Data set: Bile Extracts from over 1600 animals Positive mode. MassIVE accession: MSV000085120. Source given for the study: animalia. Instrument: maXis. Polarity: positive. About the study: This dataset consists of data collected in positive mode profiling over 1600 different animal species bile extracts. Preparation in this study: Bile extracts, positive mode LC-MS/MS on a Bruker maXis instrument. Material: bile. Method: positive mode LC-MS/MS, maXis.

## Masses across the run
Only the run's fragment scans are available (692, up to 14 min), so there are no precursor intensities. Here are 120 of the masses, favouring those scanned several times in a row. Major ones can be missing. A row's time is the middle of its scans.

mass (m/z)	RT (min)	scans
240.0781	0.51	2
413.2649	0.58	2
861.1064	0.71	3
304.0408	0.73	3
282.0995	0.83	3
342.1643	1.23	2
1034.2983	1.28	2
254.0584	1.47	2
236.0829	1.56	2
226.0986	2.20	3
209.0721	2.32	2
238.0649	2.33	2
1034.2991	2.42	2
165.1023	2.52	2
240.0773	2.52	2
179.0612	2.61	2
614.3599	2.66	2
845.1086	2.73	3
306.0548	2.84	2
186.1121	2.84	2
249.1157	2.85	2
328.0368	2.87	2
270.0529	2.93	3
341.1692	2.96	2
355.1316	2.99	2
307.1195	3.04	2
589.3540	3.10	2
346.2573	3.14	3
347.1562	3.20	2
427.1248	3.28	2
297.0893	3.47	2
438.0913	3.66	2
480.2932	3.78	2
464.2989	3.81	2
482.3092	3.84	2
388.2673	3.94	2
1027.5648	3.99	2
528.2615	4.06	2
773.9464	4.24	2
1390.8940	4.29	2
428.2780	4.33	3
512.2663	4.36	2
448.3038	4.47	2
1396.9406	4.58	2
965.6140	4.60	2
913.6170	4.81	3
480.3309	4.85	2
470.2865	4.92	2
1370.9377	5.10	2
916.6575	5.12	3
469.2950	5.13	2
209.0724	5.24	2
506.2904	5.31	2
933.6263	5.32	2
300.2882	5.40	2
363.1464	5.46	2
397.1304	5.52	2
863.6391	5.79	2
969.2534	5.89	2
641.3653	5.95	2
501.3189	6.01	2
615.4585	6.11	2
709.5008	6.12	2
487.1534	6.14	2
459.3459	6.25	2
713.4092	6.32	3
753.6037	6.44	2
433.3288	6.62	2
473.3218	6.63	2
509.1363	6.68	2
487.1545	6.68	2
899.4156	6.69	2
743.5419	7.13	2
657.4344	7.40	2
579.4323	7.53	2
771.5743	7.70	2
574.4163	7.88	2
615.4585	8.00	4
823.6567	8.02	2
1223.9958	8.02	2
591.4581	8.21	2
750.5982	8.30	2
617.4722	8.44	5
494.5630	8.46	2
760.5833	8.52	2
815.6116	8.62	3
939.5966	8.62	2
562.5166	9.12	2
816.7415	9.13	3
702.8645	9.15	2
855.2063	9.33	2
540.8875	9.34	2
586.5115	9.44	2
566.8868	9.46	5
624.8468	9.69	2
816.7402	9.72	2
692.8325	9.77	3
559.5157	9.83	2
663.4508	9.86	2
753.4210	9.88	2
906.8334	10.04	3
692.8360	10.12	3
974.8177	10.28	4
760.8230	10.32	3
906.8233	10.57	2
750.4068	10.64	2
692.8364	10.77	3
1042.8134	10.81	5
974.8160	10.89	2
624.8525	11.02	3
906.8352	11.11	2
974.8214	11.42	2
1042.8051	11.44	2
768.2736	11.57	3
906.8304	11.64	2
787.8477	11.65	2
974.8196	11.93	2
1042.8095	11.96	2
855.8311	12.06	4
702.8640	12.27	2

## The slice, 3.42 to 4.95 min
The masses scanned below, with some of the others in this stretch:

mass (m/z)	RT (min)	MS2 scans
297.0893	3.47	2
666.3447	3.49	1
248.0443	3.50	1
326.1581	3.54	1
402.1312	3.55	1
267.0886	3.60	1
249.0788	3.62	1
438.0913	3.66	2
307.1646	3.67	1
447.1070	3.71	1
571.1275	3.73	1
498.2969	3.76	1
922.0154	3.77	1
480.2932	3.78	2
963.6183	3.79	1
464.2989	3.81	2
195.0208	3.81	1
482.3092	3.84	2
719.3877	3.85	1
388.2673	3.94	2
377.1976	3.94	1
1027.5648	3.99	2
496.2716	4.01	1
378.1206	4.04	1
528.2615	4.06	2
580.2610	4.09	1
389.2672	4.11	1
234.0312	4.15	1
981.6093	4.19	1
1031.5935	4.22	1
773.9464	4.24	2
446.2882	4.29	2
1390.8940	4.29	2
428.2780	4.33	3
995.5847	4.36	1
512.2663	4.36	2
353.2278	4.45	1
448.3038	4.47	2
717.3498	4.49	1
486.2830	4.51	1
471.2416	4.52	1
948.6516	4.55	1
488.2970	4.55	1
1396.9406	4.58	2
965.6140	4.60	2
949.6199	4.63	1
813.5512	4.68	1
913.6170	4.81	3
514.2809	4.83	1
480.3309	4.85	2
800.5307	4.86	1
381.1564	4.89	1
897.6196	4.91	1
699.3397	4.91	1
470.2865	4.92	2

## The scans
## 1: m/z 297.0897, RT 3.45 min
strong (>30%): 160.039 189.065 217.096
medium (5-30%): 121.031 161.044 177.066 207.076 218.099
Formula candidates: C13H17N2O4S+ 0.65. Top candidate: [M+H]+ of C13H16N2O4S. If C13H17N2O4S+: fragment formulas: 217.096 C12H13N2O2+, 207.076 C10H11N2O3+, 189.065 C10H9N2O2+, 177.066 C9H9N2O2+, 160.039 C9H6NO2+, 121.031 C4H9O2S+. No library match.

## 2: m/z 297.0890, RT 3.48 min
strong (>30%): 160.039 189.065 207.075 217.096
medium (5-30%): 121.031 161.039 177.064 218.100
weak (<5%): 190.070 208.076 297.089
Formula candidates: C13H17N2O4S+ 0.53. Top candidate: [M+H]+ of C13H16N2O4S. If C13H17N2O4S+: fragment formulas: 217.096 C12H13N2O2+, 207.075 C10H11N2O3+, 189.065 C10H9N2O2+, 177.064 C9H9N2O2+, 160.039 C9H6NO2+, 121.031 C4H9O2S+. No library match.

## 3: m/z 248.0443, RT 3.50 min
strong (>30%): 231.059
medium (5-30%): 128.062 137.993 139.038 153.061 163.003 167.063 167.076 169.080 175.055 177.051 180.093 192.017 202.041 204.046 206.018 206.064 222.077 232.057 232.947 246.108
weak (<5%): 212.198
Ion formula probably C12H7N3NaO2+. Another ion of the same compound would help confirm this. Some main peaks are unassigned, so the spectrum may be mixed.

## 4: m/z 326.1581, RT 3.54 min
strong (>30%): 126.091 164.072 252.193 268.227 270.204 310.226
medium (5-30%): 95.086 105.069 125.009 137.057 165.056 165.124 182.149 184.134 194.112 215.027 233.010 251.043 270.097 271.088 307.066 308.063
Precursor loses C4H8 to 270.097. By mass alone: 95.086 C7H11+. Formula: undetermined. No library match.

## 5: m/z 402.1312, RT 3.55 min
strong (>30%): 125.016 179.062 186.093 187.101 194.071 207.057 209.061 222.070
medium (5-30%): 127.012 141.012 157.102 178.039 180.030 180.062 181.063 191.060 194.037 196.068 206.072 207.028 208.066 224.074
Precursor loses C6H12O6 to 222.070. Formula candidates: C16H24N3O7S+ 0.11. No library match.

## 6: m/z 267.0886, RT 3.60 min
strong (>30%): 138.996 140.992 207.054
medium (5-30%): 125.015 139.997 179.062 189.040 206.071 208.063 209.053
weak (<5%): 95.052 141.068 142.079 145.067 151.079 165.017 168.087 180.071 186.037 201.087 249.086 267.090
Ion formula probably C13H16ClN2O2+. Another ion of the same compound would help confirm this. (p = 0.73).
Peaks:
m/z 267.090 precursor
m/z 207.054 C12H12ClO+
m/z 206.071 C12H13ClN+
m/z 179.062 C11H12Cl+
m/z 141.068 C11H9+
m/z 138.996 C7H4ClO+
m/z 125.015 C7H6Cl+

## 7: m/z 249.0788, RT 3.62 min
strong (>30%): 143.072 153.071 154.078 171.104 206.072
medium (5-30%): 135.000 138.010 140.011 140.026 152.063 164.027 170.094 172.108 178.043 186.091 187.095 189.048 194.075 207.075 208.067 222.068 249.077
Ion C13H14ClN2O+, likely [M+H]+ of C13H13ClN2O; structure open. (p = 0.76).
Peaks:
m/z 249.077 precursor
m/z 222.068 C12H13ClNO+
m/z 206.072 C12H13ClN+
m/z 189.048 C12H10Cl+
m/z 186.091 C12H12NO+
m/z 178.043 C10H9ClN+
m/z 170.094 C12H12N+
m/z 164.027 C9H7ClN+
m/z 153.071 C12H9+
m/z 140.026 C7H7ClN+
m/z 138.010 C7H5ClN+
m/z 135.000 C8H4Cl+

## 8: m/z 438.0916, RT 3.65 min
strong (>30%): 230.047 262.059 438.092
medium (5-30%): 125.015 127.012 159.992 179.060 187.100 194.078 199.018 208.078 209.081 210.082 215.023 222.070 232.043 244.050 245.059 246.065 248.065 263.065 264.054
Ion C18H22ClNNaO8+, likely [M+Na]+ of C18H22ClNO8; structure open. Another ion of the same compound would help confirm this. (p = 0.73).
Peaks:
m/z 438.092 precursor
m/z 262.059 C12H14ClNNaO2+
m/z 248.065 C8H16ClNNaO4+
m/z 222.070 C12H13ClNO+
m/z 209.081 C11H13O4+
m/z 194.078 C8H13NNaO3+
m/z 159.992 C7H4ClNNa+
m/z 125.015 C7H6Cl+

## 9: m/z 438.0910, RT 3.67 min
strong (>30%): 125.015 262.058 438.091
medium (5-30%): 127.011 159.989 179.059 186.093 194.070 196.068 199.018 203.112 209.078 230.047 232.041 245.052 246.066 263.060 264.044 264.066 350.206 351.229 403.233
Ion formula probably C18H22ClNNaO8+. Another ion of the same compound would help confirm this. (p = 0.64).
Peaks:
m/z 438.091 precursor
m/z 264.044 C13H11ClNO3+
m/z 262.058 C12H14ClNNaO2+
m/z 194.070 C9H14ClNNa+
m/z 186.093 C12H12NO+
m/z 125.015 C7H6Cl+

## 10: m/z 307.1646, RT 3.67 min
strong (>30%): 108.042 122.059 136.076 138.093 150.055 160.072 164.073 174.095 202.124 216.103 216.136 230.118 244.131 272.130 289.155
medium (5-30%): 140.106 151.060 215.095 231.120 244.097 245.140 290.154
Ion formula C16H23N2O4+; adduct and structure open. (p = 0.96).
Peaks:
m/z 289.155 C16H21N2O3+
m/z 272.130 C16H18NO3+
m/z 244.131 C15H18NO2+
m/z 244.097 C14H14NO3+
m/z 230.118 C14H16NO2+
m/z 216.136 C14H18NO+
m/z 216.103 C13H14NO2+
m/z 202.124 C13H16NO+
m/z 150.055 C8H8NO2+
m/z 140.106 C8H14NO+
m/z 136.076 C8H10NO+
m/z 122.059 C7H8NO+

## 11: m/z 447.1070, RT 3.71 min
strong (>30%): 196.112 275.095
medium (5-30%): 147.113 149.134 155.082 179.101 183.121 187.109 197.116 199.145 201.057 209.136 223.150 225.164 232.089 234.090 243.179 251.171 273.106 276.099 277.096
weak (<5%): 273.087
By mass alone: 149.134 C11H17+. Formula candidates: C17H23N2O10S+ 0.22. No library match.

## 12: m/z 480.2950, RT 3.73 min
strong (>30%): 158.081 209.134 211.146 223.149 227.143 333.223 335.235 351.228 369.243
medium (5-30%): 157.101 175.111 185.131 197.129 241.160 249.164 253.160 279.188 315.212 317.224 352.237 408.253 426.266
Ion C26H42NO7+, likely [M+H]+ of C26H41NO7; structure open. (p = 0.84). Class: Steroids and steroid derivatives.
Peaks:
m/z 426.266 C26H36NO4+
m/z 408.253 C26H34NO3+
m/z 369.243 C24H33O3+
m/z 351.228 C24H31O2+
m/z 335.235 C24H31O+
m/z 317.224 C24H29+
m/z 315.212 C24H27+
m/z 253.160 C18H21O+
m/z 249.164 C19H21+
m/z 241.160 C17H21O+
m/z 227.143 C16H19O+
m/z 223.149 C17H19+
m/z 211.146 C16H19+
m/z 209.134 C16H17+
m/z 185.131 C14H17+
m/z 175.111 C12H15O+
m/z 158.081 C7H12NO3+
m/z 157.101 C12H13+

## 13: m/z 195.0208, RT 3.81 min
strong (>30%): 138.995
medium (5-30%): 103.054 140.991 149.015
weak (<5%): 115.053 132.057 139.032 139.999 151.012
Precursor loses CH2O2 to 149.015, 3 H2O to 140.991. Formula candidates: C10H8ClO2+ 0.41. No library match.

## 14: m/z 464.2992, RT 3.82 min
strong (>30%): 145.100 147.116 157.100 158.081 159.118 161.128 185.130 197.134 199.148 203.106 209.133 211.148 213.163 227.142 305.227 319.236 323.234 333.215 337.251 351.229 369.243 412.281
Ion C26H42NO6+, likely [M+H]+ of C26H41NO6; structure open. (p = 0.87). Class: Steroids and steroid derivatives. A better scan would help confirm this.
Candidates for C26H41NO6 [M+H]+, with the chance of each:
7-oxo-glycodeoxycholate, CC(CCC(=O)NCC(=O)O)C1CCC2C3C(=O)CC4CC(O)CCC4(C)C3CC(O)C12C: 44%
none of these: 56%
Peaks:
m/z 369.243 C24H33O3+
m/z 351.229 C24H31O2+
m/z 337.251 C24H33O+
m/z 323.234 C23H31O+
m/z 305.227 C23H29+
m/z 227.142 C16H19O+
m/z 213.163 C16H21+
m/z 211.148 C16H19+
m/z 209.133 C16H17+
m/z 203.106 C13H15O2+
m/z 199.148 C15H19+
m/z 185.130 C14H17+
m/z 159.118 C12H15+
m/z 158.081 C7H12NO3+
m/z 157.100 C12H13+
m/z 147.116 C11H15+
m/z 145.100 C11H13+

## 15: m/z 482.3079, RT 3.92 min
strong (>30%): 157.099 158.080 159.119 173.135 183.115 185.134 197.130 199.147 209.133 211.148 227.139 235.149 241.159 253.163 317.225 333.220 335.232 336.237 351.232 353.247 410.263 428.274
Ion formula probably C26H44NO7+. Another ion of the same compound would help confirm this. (p = 0.52).
Peaks:
m/z 353.247 C24H33O2+
m/z 351.232 C24H31O2+
m/z 335.232 C24H31O+
m/z 333.220 C24H29O+
m/z 317.225 C24H29+
m/z 253.163 C11H25O6+
m/z 241.159 C17H21O+
m/z 235.149 C18H19+
m/z 211.148 C16H19+
m/z 209.133 C16H17+
m/z 199.147 C15H19+
m/z 185.134 C14H17+
m/z 183.115 C14H15+
m/z 158.080 C7H12NO3+
m/z 157.099 C12H13+

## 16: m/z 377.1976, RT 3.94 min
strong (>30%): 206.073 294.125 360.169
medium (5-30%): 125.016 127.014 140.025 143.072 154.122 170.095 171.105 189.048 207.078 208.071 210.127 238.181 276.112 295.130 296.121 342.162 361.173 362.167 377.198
Ion C21H29O6+, likely [M+H]+ of C21H28O6; structure open. A better scan would help confirm this. (p = 0.77).
Candidates for C21H28O6 [M+H]+, with the chance of each:
CC12C=CC(=O)C=C1CCC1C2C(O)CC2(C)C1CCC2(O)C(=O)C(O)O: 32%
16alpha-Hydroxyprednisolone, CC12C=CC(=O)C=C1CCC1C2C(O)CC2(C)C1CC(O)C2(O)C(=O)CO: 11%
6beta-hydroxyprednisolone, CC12C=CC(=O)C=C1C(O)CC1C2C(O)CC2(C)C1CCC2(O)C(=O)CO: 7%
CC12C=CC(=O)C=C1CCC1C2C(O)CC2(C)C(O)(C(=O)CO)CCC12O: 5%
none of these: 45%

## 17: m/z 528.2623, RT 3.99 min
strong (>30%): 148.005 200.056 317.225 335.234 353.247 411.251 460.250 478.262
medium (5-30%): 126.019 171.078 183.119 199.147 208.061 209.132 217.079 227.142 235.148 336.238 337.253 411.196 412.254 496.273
Ion formula probably C26H42NO8S+. A better scan would help confirm this. (p = 0.78).
Peaks:
m/z 411.251 C23H39O4S+
m/z 335.234 C24H31O+
m/z 235.148 C18H19+
m/z 227.142 C16H19O+
m/z 209.132 C16H17+
m/z 200.056 C8H10NO5+
m/z 199.147 C15H19+
m/z 183.119 C11H19S+
m/z 148.005 C4H6NO3S+
m/z 126.019 C5H4NO3+

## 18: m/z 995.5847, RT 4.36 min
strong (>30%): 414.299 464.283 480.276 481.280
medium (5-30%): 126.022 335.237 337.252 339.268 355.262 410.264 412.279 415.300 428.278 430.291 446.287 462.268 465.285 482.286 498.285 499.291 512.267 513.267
Ion formula probably C53H84N2NaO14+. Another ion of the same compound would help confirm this. (p = 0.51)

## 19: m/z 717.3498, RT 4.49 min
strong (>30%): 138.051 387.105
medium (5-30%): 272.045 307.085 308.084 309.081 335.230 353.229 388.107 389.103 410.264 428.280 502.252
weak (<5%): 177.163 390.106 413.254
Ion formula probably C33H58NaO13S+. A better scan would help confirm this. (p = 0.76).
Peaks:
m/z 177.163 C13H21+

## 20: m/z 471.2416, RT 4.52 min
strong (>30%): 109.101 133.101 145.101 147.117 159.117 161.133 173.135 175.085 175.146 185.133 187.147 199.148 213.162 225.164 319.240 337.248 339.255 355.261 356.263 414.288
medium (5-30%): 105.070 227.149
Ion formula probably C24H39O7S+. (p = 0.54).
Peaks:
m/z 339.255 C20H35O4+
m/z 213.162 C16H21+
m/z 199.148 C15H19+
m/z 187.147 C14H19+
m/z 185.133 C14H17+
m/z 175.146 C13H19+
m/z 173.135 C10H21S+
m/z 161.133 C12H17+
m/z 159.117 C12H15+
m/z 147.117 C11H15+
m/z 145.101 C11H13+
m/z 133.101 C10H13+
m/z 109.101 C8H13+
m/z 105.070 C8H9+

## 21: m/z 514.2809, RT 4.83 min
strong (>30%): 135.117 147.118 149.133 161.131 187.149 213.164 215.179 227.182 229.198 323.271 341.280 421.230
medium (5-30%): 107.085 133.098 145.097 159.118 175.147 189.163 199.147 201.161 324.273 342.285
Ion formula probably C26H44NO7S+. A better scan would help confirm this. (p = 0.73).
Candidates for C26H43NO7S [M+H]+, with the chance of each:
7-oxo-taurodeoxycholate, CC(CCC(=O)NCCS(=O)(=O)O)C1CCC2C3C(=O)CC4CC(O)CCC4(C)C3CC(O)C12C: 10%
CC(CCC(=O)NCCS(=O)(=O)O)C1CCC2C3C(O)CC4CC(=O)CCC4(C)C3CC(O)C12C: 3%
none of these: 87%
Peaks:
m/z 341.280 C24H37O+
m/z 323.271 C24H35+
m/z 229.198 C14H29S+
m/z 227.182 C14H27S+
m/z 215.179 C16H23+
m/z 213.164 C16H21+
m/z 201.161 C15H21+
m/z 199.147 C15H19+
m/z 189.163 C14H21+
m/z 175.147 C13H19+
m/z 161.131 C12H17+
m/z 159.118 C12H15+
m/z 149.133 C11H17+
m/z 147.118 C8H19S+
m/z 135.117 C10H15+
m/z 107.085 C8H11+

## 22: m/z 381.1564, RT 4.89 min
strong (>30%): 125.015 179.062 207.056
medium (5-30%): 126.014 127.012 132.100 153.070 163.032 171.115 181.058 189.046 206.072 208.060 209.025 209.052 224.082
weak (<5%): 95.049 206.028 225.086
Ion formula probably C19H26ClN2O4+. (p = 0.52).
Peaks:
m/z 224.082 C12H15ClNO+
m/z 206.072 C12H13ClN+
m/z 189.046 C12H10Cl+
m/z 171.115 C13H15+
m/z 163.032 C10H8Cl+
m/z 153.070 C12H9+
m/z 132.100 C6H14NO2+
m/z 127.012 C4H3N2O3+
m/z 125.015 C7H6Cl+
m/z 95.049 C6H7O+

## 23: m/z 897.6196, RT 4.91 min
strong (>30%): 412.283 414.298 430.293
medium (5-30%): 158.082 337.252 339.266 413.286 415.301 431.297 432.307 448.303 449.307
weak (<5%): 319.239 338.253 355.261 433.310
Ion formula probably C52H85N2O10+. Another ion of the same compound would help confirm this. (p = 0.80).
Peaks:
m/z 430.293 C26H40NO4+
m/z 414.298 C26H40NO3+
m/z 412.283 C26H38NO3+
m/z 337.252 C24H33O+
m/z 158.082 C7H12NO3+

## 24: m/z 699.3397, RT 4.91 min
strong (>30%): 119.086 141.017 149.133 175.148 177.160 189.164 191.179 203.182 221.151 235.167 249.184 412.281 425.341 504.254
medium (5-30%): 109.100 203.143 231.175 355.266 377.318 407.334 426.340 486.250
By mass alone: 149.133 C11H17+, 119.086 C9H11+. Formula candidates: C35H55O12S+ 0.09. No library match.

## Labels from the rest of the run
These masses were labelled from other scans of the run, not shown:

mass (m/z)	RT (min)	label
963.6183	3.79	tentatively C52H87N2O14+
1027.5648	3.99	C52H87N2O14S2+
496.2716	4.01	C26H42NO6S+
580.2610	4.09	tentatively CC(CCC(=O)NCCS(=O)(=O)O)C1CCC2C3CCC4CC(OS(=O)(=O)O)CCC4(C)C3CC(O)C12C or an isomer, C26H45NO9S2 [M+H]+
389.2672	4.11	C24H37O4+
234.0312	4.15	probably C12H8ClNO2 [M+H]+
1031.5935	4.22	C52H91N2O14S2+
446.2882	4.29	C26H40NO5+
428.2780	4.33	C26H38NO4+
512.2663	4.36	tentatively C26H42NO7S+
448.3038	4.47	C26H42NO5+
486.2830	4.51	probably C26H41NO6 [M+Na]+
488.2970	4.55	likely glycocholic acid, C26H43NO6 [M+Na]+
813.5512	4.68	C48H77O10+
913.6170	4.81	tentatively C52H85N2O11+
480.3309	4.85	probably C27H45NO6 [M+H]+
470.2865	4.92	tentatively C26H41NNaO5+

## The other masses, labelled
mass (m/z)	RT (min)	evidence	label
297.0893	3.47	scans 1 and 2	unknown
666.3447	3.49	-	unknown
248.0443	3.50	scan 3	tentatively C12H7N3NaO2+ (the spectrum may be mixed)
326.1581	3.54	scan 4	unknown
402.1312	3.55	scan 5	unknown
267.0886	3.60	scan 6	tentatively C13H16ClN2O2+
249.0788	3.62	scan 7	probably C13H13ClN2O [M+H]+
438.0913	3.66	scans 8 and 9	probably C18H22ClNO8 [M+Na]+
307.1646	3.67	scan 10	C16H23N2O4+
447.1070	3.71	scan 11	unknown
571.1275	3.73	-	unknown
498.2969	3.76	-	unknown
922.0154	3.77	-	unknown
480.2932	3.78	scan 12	probably C26H41NO7 [M+H]+
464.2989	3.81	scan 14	probably C26H41NO6 [M+H]+
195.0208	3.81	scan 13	unknown
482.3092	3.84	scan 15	tentatively C26H44NO7+
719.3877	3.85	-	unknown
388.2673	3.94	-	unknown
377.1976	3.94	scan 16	probably C21H28O6 [M+H]+
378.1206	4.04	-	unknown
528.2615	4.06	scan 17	tentatively C26H42NO8S+
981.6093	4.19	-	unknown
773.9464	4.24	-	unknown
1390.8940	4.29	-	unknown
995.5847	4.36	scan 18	tentatively C53H84N2NaO14+
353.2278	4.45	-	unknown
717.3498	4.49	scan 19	tentatively C33H58NaO13S+
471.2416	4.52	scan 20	tentatively C24H39O7S+
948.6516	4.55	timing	probably [2M+NH4]+ of the molecule that gives 488.2970 (likely glycocholic acid)
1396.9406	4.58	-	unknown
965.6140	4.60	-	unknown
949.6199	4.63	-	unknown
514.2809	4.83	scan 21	tentatively C26H44NO7S+
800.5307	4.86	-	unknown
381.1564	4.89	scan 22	tentatively C19H26ClN2O4+
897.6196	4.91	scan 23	tentatively C52H85N2O10+
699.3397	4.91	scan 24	unknown

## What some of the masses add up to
- At 4.55 min, 2 masses probably come from one molecule, likely glycocholic acid (C26H43NO6): 488.2970 [M+Na]+ and 948.6516 [2M+NH4]+.